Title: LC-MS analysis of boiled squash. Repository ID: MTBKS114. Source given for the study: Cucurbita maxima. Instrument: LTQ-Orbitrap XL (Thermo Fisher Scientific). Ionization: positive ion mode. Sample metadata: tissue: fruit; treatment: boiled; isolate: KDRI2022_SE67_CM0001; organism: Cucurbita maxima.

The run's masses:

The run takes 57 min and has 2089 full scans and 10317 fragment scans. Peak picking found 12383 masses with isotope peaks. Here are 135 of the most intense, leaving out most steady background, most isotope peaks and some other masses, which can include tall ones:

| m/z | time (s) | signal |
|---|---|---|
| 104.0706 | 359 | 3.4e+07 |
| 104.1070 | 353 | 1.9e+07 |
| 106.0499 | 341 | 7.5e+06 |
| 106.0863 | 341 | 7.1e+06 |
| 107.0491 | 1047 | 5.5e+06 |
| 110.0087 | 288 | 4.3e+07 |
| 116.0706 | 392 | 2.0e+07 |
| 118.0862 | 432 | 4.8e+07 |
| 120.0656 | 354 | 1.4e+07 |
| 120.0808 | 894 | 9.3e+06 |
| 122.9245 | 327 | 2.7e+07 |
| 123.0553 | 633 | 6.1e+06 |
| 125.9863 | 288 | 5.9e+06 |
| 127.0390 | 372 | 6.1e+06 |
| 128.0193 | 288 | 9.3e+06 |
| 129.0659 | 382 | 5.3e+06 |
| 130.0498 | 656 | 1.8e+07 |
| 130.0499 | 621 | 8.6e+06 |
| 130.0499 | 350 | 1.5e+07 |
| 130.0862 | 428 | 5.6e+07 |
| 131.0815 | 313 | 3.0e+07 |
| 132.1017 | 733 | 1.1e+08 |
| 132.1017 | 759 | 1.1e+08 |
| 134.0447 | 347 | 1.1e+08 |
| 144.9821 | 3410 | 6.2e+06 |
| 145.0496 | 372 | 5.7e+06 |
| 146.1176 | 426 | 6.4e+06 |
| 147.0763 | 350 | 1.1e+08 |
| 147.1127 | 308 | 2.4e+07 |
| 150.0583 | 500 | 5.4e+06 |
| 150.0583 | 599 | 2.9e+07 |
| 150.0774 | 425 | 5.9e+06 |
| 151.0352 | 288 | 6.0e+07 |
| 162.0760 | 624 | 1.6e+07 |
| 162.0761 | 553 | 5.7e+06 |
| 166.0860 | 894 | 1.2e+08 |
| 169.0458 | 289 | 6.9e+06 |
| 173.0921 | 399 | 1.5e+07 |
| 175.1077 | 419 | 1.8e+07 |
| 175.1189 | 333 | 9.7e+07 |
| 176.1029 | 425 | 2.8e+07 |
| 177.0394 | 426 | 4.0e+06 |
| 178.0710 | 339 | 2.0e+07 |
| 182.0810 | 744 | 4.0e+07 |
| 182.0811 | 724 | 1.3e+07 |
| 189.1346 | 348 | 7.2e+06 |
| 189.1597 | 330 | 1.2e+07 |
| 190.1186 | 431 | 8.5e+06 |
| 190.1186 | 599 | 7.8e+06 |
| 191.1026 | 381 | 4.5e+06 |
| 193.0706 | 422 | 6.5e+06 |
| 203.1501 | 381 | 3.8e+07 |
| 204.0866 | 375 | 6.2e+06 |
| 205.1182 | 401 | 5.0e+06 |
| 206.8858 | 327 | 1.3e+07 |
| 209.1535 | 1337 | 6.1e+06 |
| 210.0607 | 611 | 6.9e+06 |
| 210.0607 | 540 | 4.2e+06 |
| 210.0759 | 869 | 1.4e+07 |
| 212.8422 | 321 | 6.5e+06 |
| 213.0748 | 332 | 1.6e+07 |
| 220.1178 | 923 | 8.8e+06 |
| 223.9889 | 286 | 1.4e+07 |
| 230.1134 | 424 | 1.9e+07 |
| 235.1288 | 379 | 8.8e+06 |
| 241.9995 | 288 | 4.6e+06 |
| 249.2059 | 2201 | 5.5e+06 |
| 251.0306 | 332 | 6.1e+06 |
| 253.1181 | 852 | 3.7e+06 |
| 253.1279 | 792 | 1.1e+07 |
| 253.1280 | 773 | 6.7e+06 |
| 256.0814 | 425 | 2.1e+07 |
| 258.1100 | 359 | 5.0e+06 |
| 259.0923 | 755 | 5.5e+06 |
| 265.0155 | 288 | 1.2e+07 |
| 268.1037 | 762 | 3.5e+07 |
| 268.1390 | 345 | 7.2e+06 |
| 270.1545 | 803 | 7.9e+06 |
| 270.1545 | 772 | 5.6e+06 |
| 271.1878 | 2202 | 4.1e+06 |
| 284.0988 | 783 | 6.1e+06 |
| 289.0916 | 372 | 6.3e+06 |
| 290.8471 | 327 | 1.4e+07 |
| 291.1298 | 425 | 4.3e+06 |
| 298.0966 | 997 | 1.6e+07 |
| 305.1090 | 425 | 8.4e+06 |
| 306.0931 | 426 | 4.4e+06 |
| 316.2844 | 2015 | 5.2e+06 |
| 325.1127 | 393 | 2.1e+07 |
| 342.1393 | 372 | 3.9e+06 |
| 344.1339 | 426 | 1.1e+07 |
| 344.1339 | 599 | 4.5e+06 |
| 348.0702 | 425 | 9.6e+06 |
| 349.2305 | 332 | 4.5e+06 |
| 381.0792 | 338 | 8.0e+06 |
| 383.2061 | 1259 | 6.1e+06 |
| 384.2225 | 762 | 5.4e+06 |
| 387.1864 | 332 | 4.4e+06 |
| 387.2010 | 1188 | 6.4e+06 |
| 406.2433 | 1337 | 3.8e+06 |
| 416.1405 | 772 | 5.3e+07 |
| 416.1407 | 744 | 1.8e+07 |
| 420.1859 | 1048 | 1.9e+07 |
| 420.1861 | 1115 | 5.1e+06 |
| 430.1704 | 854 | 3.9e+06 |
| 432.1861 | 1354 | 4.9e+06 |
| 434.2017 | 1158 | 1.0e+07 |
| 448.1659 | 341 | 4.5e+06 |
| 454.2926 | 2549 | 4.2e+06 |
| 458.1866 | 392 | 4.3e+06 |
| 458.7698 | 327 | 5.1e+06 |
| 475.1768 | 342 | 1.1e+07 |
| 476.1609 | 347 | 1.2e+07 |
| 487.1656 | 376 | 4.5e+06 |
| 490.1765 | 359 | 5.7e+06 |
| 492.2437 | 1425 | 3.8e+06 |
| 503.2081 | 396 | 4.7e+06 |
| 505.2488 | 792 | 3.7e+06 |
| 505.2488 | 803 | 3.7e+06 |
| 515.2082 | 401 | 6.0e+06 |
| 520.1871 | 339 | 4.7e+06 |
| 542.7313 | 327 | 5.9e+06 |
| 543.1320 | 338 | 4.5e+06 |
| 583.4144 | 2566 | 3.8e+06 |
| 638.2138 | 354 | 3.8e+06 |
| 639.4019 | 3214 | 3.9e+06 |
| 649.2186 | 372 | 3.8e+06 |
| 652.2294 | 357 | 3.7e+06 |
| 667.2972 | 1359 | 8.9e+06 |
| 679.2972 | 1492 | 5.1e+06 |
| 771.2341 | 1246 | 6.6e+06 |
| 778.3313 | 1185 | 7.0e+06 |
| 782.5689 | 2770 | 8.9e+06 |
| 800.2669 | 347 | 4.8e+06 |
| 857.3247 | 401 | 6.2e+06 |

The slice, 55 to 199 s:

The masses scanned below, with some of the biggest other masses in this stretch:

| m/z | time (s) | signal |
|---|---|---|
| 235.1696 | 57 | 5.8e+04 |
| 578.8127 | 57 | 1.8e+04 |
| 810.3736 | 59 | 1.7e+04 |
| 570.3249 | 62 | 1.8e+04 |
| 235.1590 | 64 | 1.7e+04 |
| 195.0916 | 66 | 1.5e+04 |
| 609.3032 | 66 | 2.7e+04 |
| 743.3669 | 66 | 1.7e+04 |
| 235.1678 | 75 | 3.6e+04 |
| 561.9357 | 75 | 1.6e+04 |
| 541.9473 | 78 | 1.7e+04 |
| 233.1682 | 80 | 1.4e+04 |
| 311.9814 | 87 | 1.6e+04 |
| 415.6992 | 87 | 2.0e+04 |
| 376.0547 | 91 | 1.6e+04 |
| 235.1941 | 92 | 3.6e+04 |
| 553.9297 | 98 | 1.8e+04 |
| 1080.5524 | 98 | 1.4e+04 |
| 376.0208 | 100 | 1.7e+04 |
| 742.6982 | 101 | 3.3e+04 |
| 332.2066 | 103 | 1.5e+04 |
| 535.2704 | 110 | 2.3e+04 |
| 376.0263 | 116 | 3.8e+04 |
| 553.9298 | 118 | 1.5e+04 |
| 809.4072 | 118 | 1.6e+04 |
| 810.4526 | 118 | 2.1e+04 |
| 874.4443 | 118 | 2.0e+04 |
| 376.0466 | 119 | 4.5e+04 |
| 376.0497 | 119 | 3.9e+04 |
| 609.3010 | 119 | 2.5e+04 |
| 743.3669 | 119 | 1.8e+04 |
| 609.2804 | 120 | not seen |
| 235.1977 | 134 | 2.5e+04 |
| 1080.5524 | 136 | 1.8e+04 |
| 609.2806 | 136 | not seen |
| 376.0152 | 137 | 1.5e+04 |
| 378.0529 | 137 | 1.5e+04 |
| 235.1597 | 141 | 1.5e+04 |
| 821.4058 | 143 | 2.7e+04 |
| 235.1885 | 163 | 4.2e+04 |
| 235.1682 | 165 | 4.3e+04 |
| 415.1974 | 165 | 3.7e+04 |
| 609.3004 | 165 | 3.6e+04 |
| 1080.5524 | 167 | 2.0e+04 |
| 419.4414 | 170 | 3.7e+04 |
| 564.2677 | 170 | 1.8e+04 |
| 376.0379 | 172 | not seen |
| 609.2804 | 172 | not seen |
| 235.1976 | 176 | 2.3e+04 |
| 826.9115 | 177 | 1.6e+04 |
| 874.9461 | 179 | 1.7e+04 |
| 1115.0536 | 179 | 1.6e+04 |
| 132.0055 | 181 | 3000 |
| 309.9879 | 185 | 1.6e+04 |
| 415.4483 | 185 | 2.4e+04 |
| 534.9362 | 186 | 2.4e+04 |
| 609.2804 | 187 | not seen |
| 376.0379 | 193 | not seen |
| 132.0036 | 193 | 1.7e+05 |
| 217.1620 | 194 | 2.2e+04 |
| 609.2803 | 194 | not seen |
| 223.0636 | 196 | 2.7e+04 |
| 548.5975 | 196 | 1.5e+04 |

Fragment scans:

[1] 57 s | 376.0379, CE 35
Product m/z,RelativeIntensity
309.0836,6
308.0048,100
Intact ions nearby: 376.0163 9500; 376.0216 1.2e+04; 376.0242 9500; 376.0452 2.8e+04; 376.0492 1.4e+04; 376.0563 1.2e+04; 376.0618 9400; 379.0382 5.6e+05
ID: Composition C15H17Cl3N3O2+; not identified further. Some main peaks are unassigned, so the spectrum may be mixed.

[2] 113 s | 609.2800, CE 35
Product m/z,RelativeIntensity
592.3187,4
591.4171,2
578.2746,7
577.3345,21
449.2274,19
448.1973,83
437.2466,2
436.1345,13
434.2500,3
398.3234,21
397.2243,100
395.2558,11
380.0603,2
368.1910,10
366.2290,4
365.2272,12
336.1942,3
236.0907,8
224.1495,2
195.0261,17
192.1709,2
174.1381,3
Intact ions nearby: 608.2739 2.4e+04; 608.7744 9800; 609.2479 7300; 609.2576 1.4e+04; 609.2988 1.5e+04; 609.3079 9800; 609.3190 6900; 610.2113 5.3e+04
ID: [M+H]+ of C33H40N2O9; best candidate, uncertain: Reserpine, COC(=O)C1C2CC3c4[nH]c5cc(OC)ccc5c4CCN3CC2CC(OC(=O)c2cc(OC)c(OC)c(OC)c2)C1OC. This scan alone may not settle the call.
Annotated peaks: 449.2274 = C23H33N2O7+; 448.1973 = C23H30NO8+; 368.1910 = C15H30NO9+; 236.0907 = C12H14NO4+; 195.0261 = C4H7N2O7+
Possible structures for C33H40N2O9 [M+H]+ (probability): 58% Reserpine, COC(=O)C1C2CC3c4[nH]c5cc(OC)ccc5c4CCN3CC2CC(OC(=O)c2cc(OC)c(OC)c(OC)c2)C1OC; 8% Methoserpidine, COC(=O)C1C2CC3c4[nH]c5ccc(OC)cc5c4CCN3CC2CC(OC(=O)c2cc(OC)c(OC)c(OC)c2)C1OC; 34% other

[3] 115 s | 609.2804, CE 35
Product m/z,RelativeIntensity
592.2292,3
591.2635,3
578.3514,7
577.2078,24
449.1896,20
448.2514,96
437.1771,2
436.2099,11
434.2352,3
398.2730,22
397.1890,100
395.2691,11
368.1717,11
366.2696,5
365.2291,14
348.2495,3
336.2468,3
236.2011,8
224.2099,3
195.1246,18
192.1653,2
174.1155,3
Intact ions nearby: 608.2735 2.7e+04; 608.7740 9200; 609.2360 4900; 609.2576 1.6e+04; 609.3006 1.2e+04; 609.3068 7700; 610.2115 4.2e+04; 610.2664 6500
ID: [M+H]+ of C33H40N2O9; best candidate, uncertain: Reserpine, COC(=O)C1C2CC3c4[nH]c5cc(OC)ccc5c4CCN3CC2CC(OC(=O)c2cc(OC)c(OC)c(OC)c2)C1OC. This scan alone may not settle the call.
Annotated peaks: 449.1896 = C22H29N2O8+; 436.2099 = C26H30NO5+; 395.2691 = C25H35N2O2+; 368.1717 = C18H26NO7+; 236.2011 = C15H26NO+
Possible structures for C33H40N2O9 [M+H]+ (probability): 50% Reserpine, COC(=O)C1C2CC3c4[nH]c5cc(OC)ccc5c4CCN3CC2CC(OC(=O)c2cc(OC)c(OC)c(OC)c2)C1OC; 19% Methoserpidine, COC(=O)C1C2CC3c4[nH]c5ccc(OC)cc5c4CCN3CC2CC(OC(=O)c2cc(OC)c(OC)c(OC)c2)C1OC; 31% other

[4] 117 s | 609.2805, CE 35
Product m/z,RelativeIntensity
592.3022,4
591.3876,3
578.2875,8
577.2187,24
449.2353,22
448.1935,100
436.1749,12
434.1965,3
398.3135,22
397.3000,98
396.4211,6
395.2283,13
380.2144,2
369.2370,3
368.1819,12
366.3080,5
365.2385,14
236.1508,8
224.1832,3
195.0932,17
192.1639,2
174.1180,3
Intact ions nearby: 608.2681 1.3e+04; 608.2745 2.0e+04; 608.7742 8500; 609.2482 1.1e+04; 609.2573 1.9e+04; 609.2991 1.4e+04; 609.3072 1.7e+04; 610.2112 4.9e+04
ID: Best ion formula, uncertain: C33H41N2O9+. This scan alone may not settle the call.

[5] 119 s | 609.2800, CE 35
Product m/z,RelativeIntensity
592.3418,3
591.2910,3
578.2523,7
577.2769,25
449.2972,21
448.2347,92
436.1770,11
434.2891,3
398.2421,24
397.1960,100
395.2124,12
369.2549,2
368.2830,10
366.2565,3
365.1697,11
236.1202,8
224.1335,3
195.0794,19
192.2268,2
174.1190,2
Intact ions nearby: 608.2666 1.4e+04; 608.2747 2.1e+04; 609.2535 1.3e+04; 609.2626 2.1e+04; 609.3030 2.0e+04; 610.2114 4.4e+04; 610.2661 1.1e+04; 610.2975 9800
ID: [M+H]+ of C33H40N2O9; best candidate, uncertain: Reserpine, COC(=O)C1C2CC3c4[nH]c5cc(OC)ccc5c4CCN3CC2CC(OC(=O)c2cc(OC)c(OC)c(OC)c2)C1OC. This scan alone may not settle the call.
Annotated peaks: 448.2347 = C24H34NO7+; 436.1770 = C25H26NO6+; 395.2124 = C27H27N2O+; 365.1697 = C18H25N2O6+; 195.0794 = C14H11O+
Possible structures for C33H40N2O9 [M+H]+ (probability): 50% Reserpine, COC(=O)C1C2CC3c4[nH]c5cc(OC)ccc5c4CCN3CC2CC(OC(=O)c2cc(OC)c(OC)c(OC)c2)C1OC; 19% Methoserpidine, COC(=O)C1C2CC3c4[nH]c5ccc(OC)cc5c4CCN3CC2CC(OC(=O)c2cc(OC)c(OC)c(OC)c2)C1OC; 31% other

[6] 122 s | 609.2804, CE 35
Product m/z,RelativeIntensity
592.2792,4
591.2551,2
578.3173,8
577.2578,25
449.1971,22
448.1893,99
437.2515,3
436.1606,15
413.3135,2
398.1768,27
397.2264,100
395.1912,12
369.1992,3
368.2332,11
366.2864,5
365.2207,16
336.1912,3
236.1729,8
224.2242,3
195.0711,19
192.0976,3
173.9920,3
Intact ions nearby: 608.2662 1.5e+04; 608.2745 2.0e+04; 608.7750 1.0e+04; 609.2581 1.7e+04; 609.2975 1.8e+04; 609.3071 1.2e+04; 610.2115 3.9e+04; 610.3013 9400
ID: [M+H]+ of C33H40N2O9; best candidate, uncertain: Reserpine, COC(=O)C1C2CC3c4[nH]c5cc(OC)ccc5c4CCN3CC2CC(OC(=O)c2cc(OC)c(OC)c(OC)c2)C1OC.
Annotated peaks: 577.2578 = C32H37N2O8+ (CH4O lost); 449.1971 = C27H29O6+; 448.1893 = C30H26NO3+; 436.1606 = C21H26NO9+; 398.1768 = C26H24NO3+; 397.2264 = C27H29N2O+; 365.2207 = C23H29N2O2+
Possible structures for C33H40N2O9 [M+H]+ (probability): 62% Reserpine, COC(=O)C1C2CC3c4[nH]c5cc(OC)ccc5c4CCN3CC2CC(OC(=O)c2cc(OC)c(OC)c(OC)c2)C1OC; 10% Methoserpidine, COC(=O)C1C2CC3c4[nH]c5ccc(OC)cc5c4CCN3CC2CC(OC(=O)c2cc(OC)c(OC)c(OC)c2)C1OC; 28% other

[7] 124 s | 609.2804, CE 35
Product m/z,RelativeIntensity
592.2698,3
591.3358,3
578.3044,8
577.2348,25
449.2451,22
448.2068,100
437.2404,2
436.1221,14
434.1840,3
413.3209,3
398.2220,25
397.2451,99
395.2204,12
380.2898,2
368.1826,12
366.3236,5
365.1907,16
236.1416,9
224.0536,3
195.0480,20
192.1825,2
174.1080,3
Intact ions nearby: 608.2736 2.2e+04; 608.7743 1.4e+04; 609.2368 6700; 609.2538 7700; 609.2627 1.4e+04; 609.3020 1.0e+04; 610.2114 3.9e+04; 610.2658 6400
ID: [M+H]+ of C33H40N2O9; best candidate, uncertain: Reserpine, COC(=O)C1C2CC3c4[nH]c5cc(OC)ccc5c4CCN3CC2CC(OC(=O)c2cc(OC)c(OC)c(OC)c2)C1OC. This scan alone may not settle the call.
Annotated peaks: 236.1416 = C17H18N+; 195.0480 = C6H11O7+
Possible structures for C33H40N2O9 [M+H]+ (probability): 58% Reserpine, COC(=O)C1C2CC3c4[nH]c5cc(OC)ccc5c4CCN3CC2CC(OC(=O)c2cc(OC)c(OC)c(OC)c2)C1OC; 8% Methoserpidine, COC(=O)C1C2CC3c4[nH]c5ccc(OC)cc5c4CCN3CC2CC(OC(=O)c2cc(OC)c(OC)c(OC)c2)C1OC; 34% other

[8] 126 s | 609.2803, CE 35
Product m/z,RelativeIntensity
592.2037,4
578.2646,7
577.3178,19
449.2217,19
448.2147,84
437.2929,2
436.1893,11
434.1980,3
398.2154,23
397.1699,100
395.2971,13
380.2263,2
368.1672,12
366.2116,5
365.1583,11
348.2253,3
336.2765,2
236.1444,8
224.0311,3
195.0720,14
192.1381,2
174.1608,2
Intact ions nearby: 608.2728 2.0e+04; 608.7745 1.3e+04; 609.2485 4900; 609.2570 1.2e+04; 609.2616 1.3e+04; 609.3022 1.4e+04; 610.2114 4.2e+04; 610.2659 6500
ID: [M+H]+ of C33H40N2O9; best candidate, uncertain: Reserpine, COC(=O)C1C2CC3c4[nH]c5cc(OC)ccc5c4CCN3CC2CC(OC(=O)c2cc(OC)c(OC)c(OC)c2)C1OC. This scan alone may not settle the call.
Annotated peaks: 449.2217 = C30H29N2O2+; 366.2116 = C16H32NO8+; 236.1444 = C17H18N+
Possible structures for C33H40N2O9 [M+H]+ (probability): 52% Reserpine, COC(=O)C1C2CC3c4[nH]c5cc(OC)ccc5c4CCN3CC2CC(OC(=O)c2cc(OC)c(OC)c(OC)c2)C1OC; 23% Methoserpidine, COC(=O)C1C2CC3c4[nH]c5ccc(OC)cc5c4CCN3CC2CC(OC(=O)c2cc(OC)c(OC)c(OC)c2)C1OC; 25% other

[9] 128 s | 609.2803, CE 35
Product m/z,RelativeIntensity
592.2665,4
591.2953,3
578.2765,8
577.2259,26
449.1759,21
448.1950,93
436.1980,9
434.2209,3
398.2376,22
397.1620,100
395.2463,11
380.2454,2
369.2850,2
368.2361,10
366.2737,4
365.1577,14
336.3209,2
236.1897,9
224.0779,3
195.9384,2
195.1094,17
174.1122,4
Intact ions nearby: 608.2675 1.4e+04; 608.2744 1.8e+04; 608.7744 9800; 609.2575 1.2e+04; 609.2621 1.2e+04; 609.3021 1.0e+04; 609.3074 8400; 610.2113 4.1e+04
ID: [M+H]+ of C33H40N2O9; best candidate, uncertain: Reserpine, COC(=O)C1C2CC3c4[nH]c5cc(OC)ccc5c4CCN3CC2CC(OC(=O)c2cc(OC)c(OC)c(OC)c2)C1OC.
Annotated peaks: 449.1759 = C30H25O4+; 436.1980 = C22H30NO8+; 368.2361 = C27H30N+
Possible structures for C33H40N2O9 [M+H]+ (probability): 62% Reserpine, COC(=O)C1C2CC3c4[nH]c5cc(OC)ccc5c4CCN3CC2CC(OC(=O)c2cc(OC)c(OC)c(OC)c2)C1OC; 38% other

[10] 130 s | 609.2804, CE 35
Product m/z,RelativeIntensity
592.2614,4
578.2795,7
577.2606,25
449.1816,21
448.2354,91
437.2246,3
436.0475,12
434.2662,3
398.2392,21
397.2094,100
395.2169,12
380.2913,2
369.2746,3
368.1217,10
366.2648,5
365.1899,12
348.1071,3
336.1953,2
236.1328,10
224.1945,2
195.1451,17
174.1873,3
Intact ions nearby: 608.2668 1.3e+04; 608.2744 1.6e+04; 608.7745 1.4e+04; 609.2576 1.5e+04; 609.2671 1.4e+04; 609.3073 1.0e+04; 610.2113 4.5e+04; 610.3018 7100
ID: [M+H]+ of C33H40N2O9; best candidate, uncertain: Reserpine, COC(=O)C1C2CC3c4[nH]c5cc(OC)ccc5c4CCN3CC2CC(OC(=O)c2cc(OC)c(OC)c(OC)c2)C1OC.
Annotated peaks: 449.1816 = C23H29O9+; 448.2354 = C24H34NO7+; 395.2169 = C20H31N2O6+
Possible structures for C33H40N2O9 [M+H]+ (probability): 56% Reserpine, COC(=O)C1C2CC3c4[nH]c5cc(OC)ccc5c4CCN3CC2CC(OC(=O)c2cc(OC)c(OC)c(OC)c2)C1OC; 20% Methoserpidine, COC(=O)C1C2CC3c4[nH]c5ccc(OC)cc5c4CCN3CC2CC(OC(=O)c2cc(OC)c(OC)c(OC)c2)C1OC; 24% other

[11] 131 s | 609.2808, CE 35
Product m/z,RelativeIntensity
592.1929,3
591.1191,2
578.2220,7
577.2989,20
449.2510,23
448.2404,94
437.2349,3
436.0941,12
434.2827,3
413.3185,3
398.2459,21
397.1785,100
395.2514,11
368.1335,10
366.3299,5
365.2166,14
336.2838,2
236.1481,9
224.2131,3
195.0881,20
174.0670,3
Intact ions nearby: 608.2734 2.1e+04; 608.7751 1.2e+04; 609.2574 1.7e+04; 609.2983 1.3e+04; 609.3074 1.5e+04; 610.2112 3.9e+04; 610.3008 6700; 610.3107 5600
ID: [M+H]+ of C33H40N2O9; best candidate, uncertain: Reserpine, COC(=O)C1C2CC3c4[nH]c5cc(OC)ccc5c4CCN3CC2CC(OC(=O)c2cc(OC)c(OC)c(OC)c2)C1OC. This scan alone may not settle the call.
Annotated peaks: 398.2459 = C28H32NO+; 368.1335 = C17H22NO8+; 365.2166 = C17H33O8+; 236.1481 = C10H22NO5+; 195.0881 = C7H15O6+
Possible structures for C33H40N2O9 [M+H]+ (probability): 52% Reserpine, COC(=O)C1C2CC3c4[nH]c5cc(OC)ccc5c4CCN3CC2CC(OC(=O)c2cc(OC)c(OC)c(OC)c2)C1OC; 8% Methoserpidine, COC(=O)C1C2CC3c4[nH]c5ccc(OC)cc5c4CCN3CC2CC(OC(=O)c2cc(OC)c(OC)c(OC)c2)C1OC; 40% other

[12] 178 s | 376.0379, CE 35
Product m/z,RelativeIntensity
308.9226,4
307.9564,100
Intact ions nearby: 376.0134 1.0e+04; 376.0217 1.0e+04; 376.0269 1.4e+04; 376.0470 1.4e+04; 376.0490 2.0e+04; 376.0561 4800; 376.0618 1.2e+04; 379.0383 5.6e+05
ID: Best ion formula, uncertain: C15H17Cl3N3O2+. This scan alone may not settle the call. Some main peaks are unassigned, so the spectrum may be mixed.

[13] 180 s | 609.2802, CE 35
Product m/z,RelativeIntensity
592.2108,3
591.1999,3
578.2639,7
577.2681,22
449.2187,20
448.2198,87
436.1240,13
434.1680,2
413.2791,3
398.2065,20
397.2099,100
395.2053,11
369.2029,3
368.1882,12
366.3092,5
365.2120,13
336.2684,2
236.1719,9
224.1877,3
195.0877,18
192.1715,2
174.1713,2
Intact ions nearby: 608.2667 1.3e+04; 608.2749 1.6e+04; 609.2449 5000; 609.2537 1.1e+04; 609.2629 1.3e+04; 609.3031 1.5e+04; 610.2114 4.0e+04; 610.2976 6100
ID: Tentatively Reserpine, COC(=O)C1C2CC3c4[nH]c5cc(OC)ccc5c4CCN3CC2CC(OC(=O)c2cc(OC)c(OC)c(OC)c2)C1OC or a related isomer (C33H40N2O9, [M+H]+). This scan alone may not settle the call.
Annotated peaks: 397.2099 = C23H29N2O4+; 365.2120 = C24H29O3+; 195.0877 = C7H15O6+
Possible structures for C33H40N2O9 [M+H]+ (probability): 39% Reserpine, COC(=O)C1C2CC3c4[nH]c5cc(OC)ccc5c4CCN3CC2CC(OC(=O)c2cc(OC)c(OC)c(OC)c2)C1OC; 4% Methoserpidine, COC(=O)C1C2CC3c4[nH]c5ccc(OC)cc5c4CCN3CC2CC(OC(=O)c2cc(OC)c(OC)c(OC)c2)C1OC; 57% other

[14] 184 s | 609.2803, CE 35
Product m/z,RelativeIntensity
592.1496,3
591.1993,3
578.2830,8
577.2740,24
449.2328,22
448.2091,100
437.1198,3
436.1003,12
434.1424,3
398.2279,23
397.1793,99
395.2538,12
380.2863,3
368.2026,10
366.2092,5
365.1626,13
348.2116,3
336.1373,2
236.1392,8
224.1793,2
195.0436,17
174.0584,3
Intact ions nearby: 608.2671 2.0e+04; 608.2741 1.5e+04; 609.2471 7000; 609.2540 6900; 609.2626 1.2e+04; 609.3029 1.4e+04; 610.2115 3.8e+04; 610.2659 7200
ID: Best ion formula, uncertain: C33H41N2O9+. This scan alone may not settle the call.
Annotated peaks: 449.2328 = C28H33O5+; 436.1003 = C23H18NO8+; 395.2538 = C21H35N2O5+; 368.2026 = C26H26NO+; 195.0436 = C13H7O2+
Possible structures for C33H40N2O9 [M+H]+ (probability): 23% Reserpine, COC(=O)C1C2CC3c4[nH]c5cc(OC)ccc5c4CCN3CC2CC(OC(=O)c2cc(OC)c(OC)c(OC)c2)C1OC; 16% Methoserpidine, COC(=O)C1C2CC3c4[nH]c5ccc(OC)cc5c4CCN3CC2CC(OC(=O)c2cc(OC)c(OC)c(OC)c2)C1OC; 3% COC(=O)C1C2CC3c4[nH]c5cc(CO)ccc5c4CCN3CC2CC(OC(=O)c2cc(OC)c(OC)c(OC)c2)C1OC; 3% COC(=O)C1C2CC3C4N=c5cc(OC)ccc5=C4CCN3CC2CC(OC(=O)c2cc(OC)c(OC)c(OC)c2)C1OC; 55% other

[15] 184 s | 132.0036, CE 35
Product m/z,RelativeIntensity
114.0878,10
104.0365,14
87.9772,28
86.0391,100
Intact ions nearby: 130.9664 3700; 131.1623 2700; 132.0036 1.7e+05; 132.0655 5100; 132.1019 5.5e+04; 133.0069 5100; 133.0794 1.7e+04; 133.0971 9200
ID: Reads as inorganic or metal-containing ion. This scan alone may not settle the call.

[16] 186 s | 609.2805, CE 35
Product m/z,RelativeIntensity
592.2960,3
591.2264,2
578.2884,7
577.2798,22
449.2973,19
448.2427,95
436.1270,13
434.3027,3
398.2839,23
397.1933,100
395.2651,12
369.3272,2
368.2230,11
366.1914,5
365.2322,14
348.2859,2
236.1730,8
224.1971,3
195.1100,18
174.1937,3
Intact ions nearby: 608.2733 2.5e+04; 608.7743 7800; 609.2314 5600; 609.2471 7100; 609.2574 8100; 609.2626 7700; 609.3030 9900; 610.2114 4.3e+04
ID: [M+H]+ of C33H40N2O9; best candidate, uncertain: Reserpine, COC(=O)C1C2CC3c4[nH]c5cc(OC)ccc5c4CCN3CC2CC(OC(=O)c2cc(OC)c(OC)c(OC)c2)C1OC. This scan alone may not settle the call.
Annotated peaks: 398.2839 = C29H36N+; 368.2230 = C23H30NO3+; 366.1914 = C19H28NO6+; 365.2322 = C21H33O5+
Possible structures for C33H40N2O9 [M+H]+ (probability): 51% Reserpine, COC(=O)C1C2CC3c4[nH]c5cc(OC)ccc5c4CCN3CC2CC(OC(=O)c2cc(OC)c(OC)c(OC)c2)C1OC; 16% Methoserpidine, COC(=O)C1C2CC3c4[nH]c5ccc(OC)cc5c4CCN3CC2CC(OC(=O)c2cc(OC)c(OC)c(OC)c2)C1OC; 33% other

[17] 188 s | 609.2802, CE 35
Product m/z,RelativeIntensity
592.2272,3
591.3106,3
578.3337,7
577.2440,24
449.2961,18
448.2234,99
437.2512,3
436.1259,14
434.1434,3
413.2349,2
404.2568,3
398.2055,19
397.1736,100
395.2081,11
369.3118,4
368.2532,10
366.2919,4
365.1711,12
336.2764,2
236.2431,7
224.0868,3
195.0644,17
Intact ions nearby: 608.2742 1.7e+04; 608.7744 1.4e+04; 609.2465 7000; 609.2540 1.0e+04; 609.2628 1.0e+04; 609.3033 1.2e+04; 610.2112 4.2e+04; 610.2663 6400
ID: Likely Reserpine, COC(=O)C1C2CC3c4[nH]c5cc(OC)ccc5c4CCN3CC2CC(OC(=O)c2cc(OC)c(OC)c(OC)c2)C1OC or a close isomer (C33H40N2O9, [M+H]+). This scan alone may not settle the call.
Annotated peaks: 397.1736 = C22H25N2O5+; 365.1711 = C18H25N2O6+; 195.0644 = C10H11O4+
Possible structures for C33H40N2O9 [M+H]+ (probability): 40% Reserpine, COC(=O)C1C2CC3c4[nH]c5cc(OC)ccc5c4CCN3CC2CC(OC(=O)c2cc(OC)c(OC)c(OC)c2)C1OC; 14% Methoserpidine, COC(=O)C1C2CC3c4[nH]c5ccc(OC)cc5c4CCN3CC2CC(OC(=O)c2cc(OC)c(OC)c(OC)c2)C1OC; 4% COC(=O)C1=C(OC)C(OC(=O)c2cc(OC)c(OC)c(OC)c2)CC2CN3CCC4c5ccc(OC)cc5NC4C3CC12; 42% other

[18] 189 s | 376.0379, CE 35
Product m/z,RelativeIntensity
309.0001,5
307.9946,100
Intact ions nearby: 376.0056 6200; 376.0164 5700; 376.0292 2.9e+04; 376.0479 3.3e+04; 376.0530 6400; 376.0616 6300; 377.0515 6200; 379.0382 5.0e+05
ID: Best ion formula, uncertain: C15H17Cl3N3O2+. This scan alone may not settle the call. Some main peaks are unassigned, so the spectrum may be mixed.

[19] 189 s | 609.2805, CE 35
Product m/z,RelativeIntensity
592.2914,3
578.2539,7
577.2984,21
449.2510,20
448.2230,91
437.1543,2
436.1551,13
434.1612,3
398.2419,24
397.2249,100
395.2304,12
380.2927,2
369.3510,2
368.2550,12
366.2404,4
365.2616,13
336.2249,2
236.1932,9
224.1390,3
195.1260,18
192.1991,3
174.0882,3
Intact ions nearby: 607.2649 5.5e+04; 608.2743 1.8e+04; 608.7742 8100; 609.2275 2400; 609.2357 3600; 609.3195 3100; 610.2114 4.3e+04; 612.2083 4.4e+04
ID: Likely Reserpine, COC(=O)C1C2CC3c4[nH]c5cc(OC)ccc5c4CCN3CC2CC(OC(=O)c2cc(OC)c(OC)c(OC)c2)C1OC or a close isomer (C33H40N2O9, [M+H]+). This scan alone may not settle the call.
Possible structures for C33H40N2O9 [M+H]+ (probability): 40% Reserpine, COC(=O)C1C2CC3c4[nH]c5cc(OC)ccc5c4CCN3CC2CC(OC(=O)c2cc(OC)c(OC)c(OC)c2)C1OC; 14% Methoserpidine, COC(=O)C1C2CC3c4[nH]c5ccc(OC)cc5c4CCN3CC2CC(OC(=O)c2cc(OC)c(OC)c(OC)c2)C1OC; 3% COC(=O)C1=C(OC)C(OC(=O)c2cc(OC)c(OC)c(OC)c2)CC2CN3CCC4c5ccc(OC)cc5NC4C3CC12; 43% other

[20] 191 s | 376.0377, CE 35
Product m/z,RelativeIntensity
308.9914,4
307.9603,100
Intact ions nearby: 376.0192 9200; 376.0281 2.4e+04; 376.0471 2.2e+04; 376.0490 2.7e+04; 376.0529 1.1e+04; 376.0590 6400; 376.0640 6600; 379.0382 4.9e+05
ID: Composition C15H17Cl3N3O2+; not identified further. This scan alone may not settle the call. Some main peaks are unassigned, so the spectrum may be mixed.

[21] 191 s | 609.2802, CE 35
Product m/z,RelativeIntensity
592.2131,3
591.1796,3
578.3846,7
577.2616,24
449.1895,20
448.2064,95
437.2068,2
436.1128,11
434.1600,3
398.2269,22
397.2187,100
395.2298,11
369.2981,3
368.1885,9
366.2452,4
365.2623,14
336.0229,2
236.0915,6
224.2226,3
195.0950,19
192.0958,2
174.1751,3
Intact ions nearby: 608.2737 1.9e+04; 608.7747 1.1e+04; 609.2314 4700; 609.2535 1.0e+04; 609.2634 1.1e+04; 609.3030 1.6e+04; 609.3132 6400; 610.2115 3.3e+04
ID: Best ion formula, uncertain: C33H41N2O9+.

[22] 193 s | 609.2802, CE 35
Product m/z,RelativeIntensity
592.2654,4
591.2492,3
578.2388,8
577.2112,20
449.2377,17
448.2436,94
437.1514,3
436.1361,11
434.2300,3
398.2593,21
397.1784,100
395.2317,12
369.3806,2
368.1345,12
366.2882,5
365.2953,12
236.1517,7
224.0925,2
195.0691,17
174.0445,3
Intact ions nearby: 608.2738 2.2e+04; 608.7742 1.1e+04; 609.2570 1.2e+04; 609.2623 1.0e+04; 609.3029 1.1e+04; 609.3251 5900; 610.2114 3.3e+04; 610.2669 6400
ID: Likely Reserpine, COC(=O)C1C2CC3c4[nH]c5cc(OC)ccc5c4CCN3CC2CC(OC(=O)c2cc(OC)c(OC)c(OC)c2)C1OC or a close isomer (C33H40N2O9, [M+H]+). This scan alone may not settle the call.
Annotated peaks: 578.2388 = C32H36NO9+ (CH5N lost); 436.1361 = C24H22NO7+; 395.2317 = C24H31N2O3+; 368.1345 = C17H22NO8+; 365.2953 = C25H37N2+
Possible structures for C33H40N2O9 [M+H]+ (probability): 40% Reserpine, COC(=O)C1C2CC3c4[nH]c5cc(OC)ccc5c4CCN3CC2CC(OC(=O)c2cc(OC)c(OC)c(OC)c2)C1OC; 18% Methoserpidine, COC(=O)C1C2CC3c4[nH]c5ccc(OC)cc5c4CCN3CC2CC(OC(=O)c2cc(OC)c(OC)c(OC)c2)C1OC; 42% other

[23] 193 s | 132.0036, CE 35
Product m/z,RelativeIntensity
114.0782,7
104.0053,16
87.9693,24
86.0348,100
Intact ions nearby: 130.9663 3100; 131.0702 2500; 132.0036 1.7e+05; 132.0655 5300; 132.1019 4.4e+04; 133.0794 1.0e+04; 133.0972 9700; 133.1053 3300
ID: Reads as inorganic or metal-containing ion. This scan alone may not settle the call.

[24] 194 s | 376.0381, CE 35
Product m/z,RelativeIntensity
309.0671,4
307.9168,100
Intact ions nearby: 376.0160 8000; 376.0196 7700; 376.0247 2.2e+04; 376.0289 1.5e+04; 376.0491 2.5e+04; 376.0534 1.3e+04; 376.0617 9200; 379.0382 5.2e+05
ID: Composition C15H17Cl3N3O2+; not identified further. This scan alone may not settle the call. Some main peaks are unassigned, so the spectrum may be mixed.

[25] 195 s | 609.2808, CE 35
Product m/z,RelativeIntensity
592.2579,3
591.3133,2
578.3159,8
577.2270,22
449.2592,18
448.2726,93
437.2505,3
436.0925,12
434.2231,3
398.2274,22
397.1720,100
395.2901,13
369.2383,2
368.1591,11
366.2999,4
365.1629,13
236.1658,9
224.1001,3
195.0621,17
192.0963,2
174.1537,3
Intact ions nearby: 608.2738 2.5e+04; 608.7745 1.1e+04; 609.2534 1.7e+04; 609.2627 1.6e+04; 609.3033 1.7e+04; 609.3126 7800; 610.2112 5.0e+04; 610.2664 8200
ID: Best ion formula, uncertain: C33H41N2O9+.
Annotated peaks: 449.2592 = C31H33N2O+; 236.1658 = C14H22NO2+; 195.0621 = C5H11N2O6+
Possible structures for C33H40N2O9 [M+H]+ (probability): 23% Methoserpidine, COC(=O)C1C2CC3c4[nH]c5ccc(OC)cc5c4CCN3CC2CC(OC(=O)c2cc(OC)c(OC)c(OC)c2)C1OC; 4% Reserpine, COC(=O)C1C2CC3c4[nH]c5cc(OC)ccc5c4CCN3CC2CC(OC(=O)c2cc(OC)c(OC)c(OC)c2)C1OC; 73% other

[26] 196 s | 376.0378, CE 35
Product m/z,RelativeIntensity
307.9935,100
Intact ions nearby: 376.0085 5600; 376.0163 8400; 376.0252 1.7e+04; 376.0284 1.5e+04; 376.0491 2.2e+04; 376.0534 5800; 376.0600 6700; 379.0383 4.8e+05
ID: Composition C15H17Cl3N3O2+; not identified further. This scan alone may not settle the call. Some main peaks are unassigned, so the spectrum may be mixed.

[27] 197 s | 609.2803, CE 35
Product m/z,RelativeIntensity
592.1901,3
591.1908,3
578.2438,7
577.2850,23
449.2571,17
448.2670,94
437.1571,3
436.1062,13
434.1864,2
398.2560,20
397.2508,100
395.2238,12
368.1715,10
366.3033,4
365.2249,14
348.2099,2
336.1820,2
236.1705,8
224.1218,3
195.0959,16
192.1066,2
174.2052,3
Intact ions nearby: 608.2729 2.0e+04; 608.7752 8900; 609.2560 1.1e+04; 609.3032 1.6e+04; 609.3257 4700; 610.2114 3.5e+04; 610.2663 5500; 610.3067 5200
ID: Likely Reserpine, COC(=O)C1C2CC3c4[nH]c5cc(OC)ccc5c4CCN3CC2CC(OC(=O)c2cc(OC)c(OC)c(OC)c2)C1OC or a close isomer (C33H40N2O9, [M+H]+). This scan alone may not settle the call.
Annotated peaks: 578.2438 = C32H36NO9+ (CH5N lost); 436.1062 = C23H18NO8+; 368.1715 = C18H26NO7+; 195.0959 = C6H15N2O5+
Possible structures for C33H40N2O9 [M+H]+ (probability): 40% Reserpine, COC(=O)C1C2CC3c4[nH]c5cc(OC)ccc5c4CCN3CC2CC(OC(=O)c2cc(OC)c(OC)c(OC)c2)C1OC; 11% Methoserpidine, COC(=O)C1C2CC3c4[nH]c5ccc(OC)cc5c4CCN3CC2CC(OC(=O)c2cc(OC)c(OC)c(OC)c2)C1OC; 49% other

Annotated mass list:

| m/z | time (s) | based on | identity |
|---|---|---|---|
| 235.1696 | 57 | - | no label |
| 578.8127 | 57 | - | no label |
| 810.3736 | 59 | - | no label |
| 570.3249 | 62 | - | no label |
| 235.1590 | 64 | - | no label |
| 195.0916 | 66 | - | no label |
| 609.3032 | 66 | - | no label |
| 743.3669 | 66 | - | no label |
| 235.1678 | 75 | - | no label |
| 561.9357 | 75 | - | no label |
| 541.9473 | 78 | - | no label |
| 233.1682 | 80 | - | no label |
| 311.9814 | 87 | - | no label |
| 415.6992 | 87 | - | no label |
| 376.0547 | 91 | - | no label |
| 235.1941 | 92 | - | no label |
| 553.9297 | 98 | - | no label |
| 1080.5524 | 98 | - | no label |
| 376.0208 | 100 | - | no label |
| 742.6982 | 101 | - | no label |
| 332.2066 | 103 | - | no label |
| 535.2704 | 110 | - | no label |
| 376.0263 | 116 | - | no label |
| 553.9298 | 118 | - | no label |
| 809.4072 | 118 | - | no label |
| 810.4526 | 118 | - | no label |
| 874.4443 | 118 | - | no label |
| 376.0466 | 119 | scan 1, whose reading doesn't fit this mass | no label |
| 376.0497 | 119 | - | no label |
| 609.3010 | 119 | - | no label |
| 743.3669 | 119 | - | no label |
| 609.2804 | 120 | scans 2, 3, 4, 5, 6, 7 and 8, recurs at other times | tentatively Reserpine, C33H40N2O9 [M+H]+, often an added standard (not in the survey scan, so doubtful) (perhaps background, or a peak's tail) |
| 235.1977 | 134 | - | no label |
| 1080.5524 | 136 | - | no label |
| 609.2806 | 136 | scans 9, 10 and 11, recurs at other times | tentatively Reserpine, C33H40N2O9 [M+H]+, often an added standard (not in the survey scan, so doubtful) (perhaps background, or a peak's tail) |
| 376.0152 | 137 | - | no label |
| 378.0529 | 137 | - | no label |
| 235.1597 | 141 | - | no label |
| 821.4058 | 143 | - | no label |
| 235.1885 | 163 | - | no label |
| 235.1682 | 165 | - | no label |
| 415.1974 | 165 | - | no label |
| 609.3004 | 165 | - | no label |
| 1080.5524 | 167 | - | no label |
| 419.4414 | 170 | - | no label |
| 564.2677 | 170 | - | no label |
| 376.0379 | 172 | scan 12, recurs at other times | tentatively C15H17Cl3N3O2+ (the spectrum may be mixed) (not in the survey scan, so doubtful) (perhaps background, or a peak's tail) |
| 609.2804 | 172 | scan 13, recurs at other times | tentatively Reserpine or an isomer, C33H40N2O9 [M+H]+, often an added standard (not in the survey scan, so doubtful) (perhaps background, or a peak's tail) |
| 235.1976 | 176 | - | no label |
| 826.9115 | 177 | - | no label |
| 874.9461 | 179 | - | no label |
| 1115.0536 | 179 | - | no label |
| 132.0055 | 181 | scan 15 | probably an inorganic or metal-containing ion |
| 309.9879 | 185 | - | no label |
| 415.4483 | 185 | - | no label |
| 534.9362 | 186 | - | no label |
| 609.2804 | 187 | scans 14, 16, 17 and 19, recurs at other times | likely Reserpine or an isomer, C33H40N2O9 [M+H]+, often an added standard (not in the survey scan, so doubtful) (perhaps background, or a peak's tail) |
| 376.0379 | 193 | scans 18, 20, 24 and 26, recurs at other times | tentatively C15H17Cl3N3O2+ (the spectrum may be mixed) (not in the survey scan, so doubtful) (perhaps background, or a peak's tail) |
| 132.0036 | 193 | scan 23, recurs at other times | probably an inorganic or metal-containing ion (perhaps background, or a peak's tail) |
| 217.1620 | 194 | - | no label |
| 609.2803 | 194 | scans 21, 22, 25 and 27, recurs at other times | likely Reserpine or an isomer, C33H40N2O9 [M+H]+, often an added standard (not in the survey scan, so doubtful) (perhaps background, or a peak's tail) |
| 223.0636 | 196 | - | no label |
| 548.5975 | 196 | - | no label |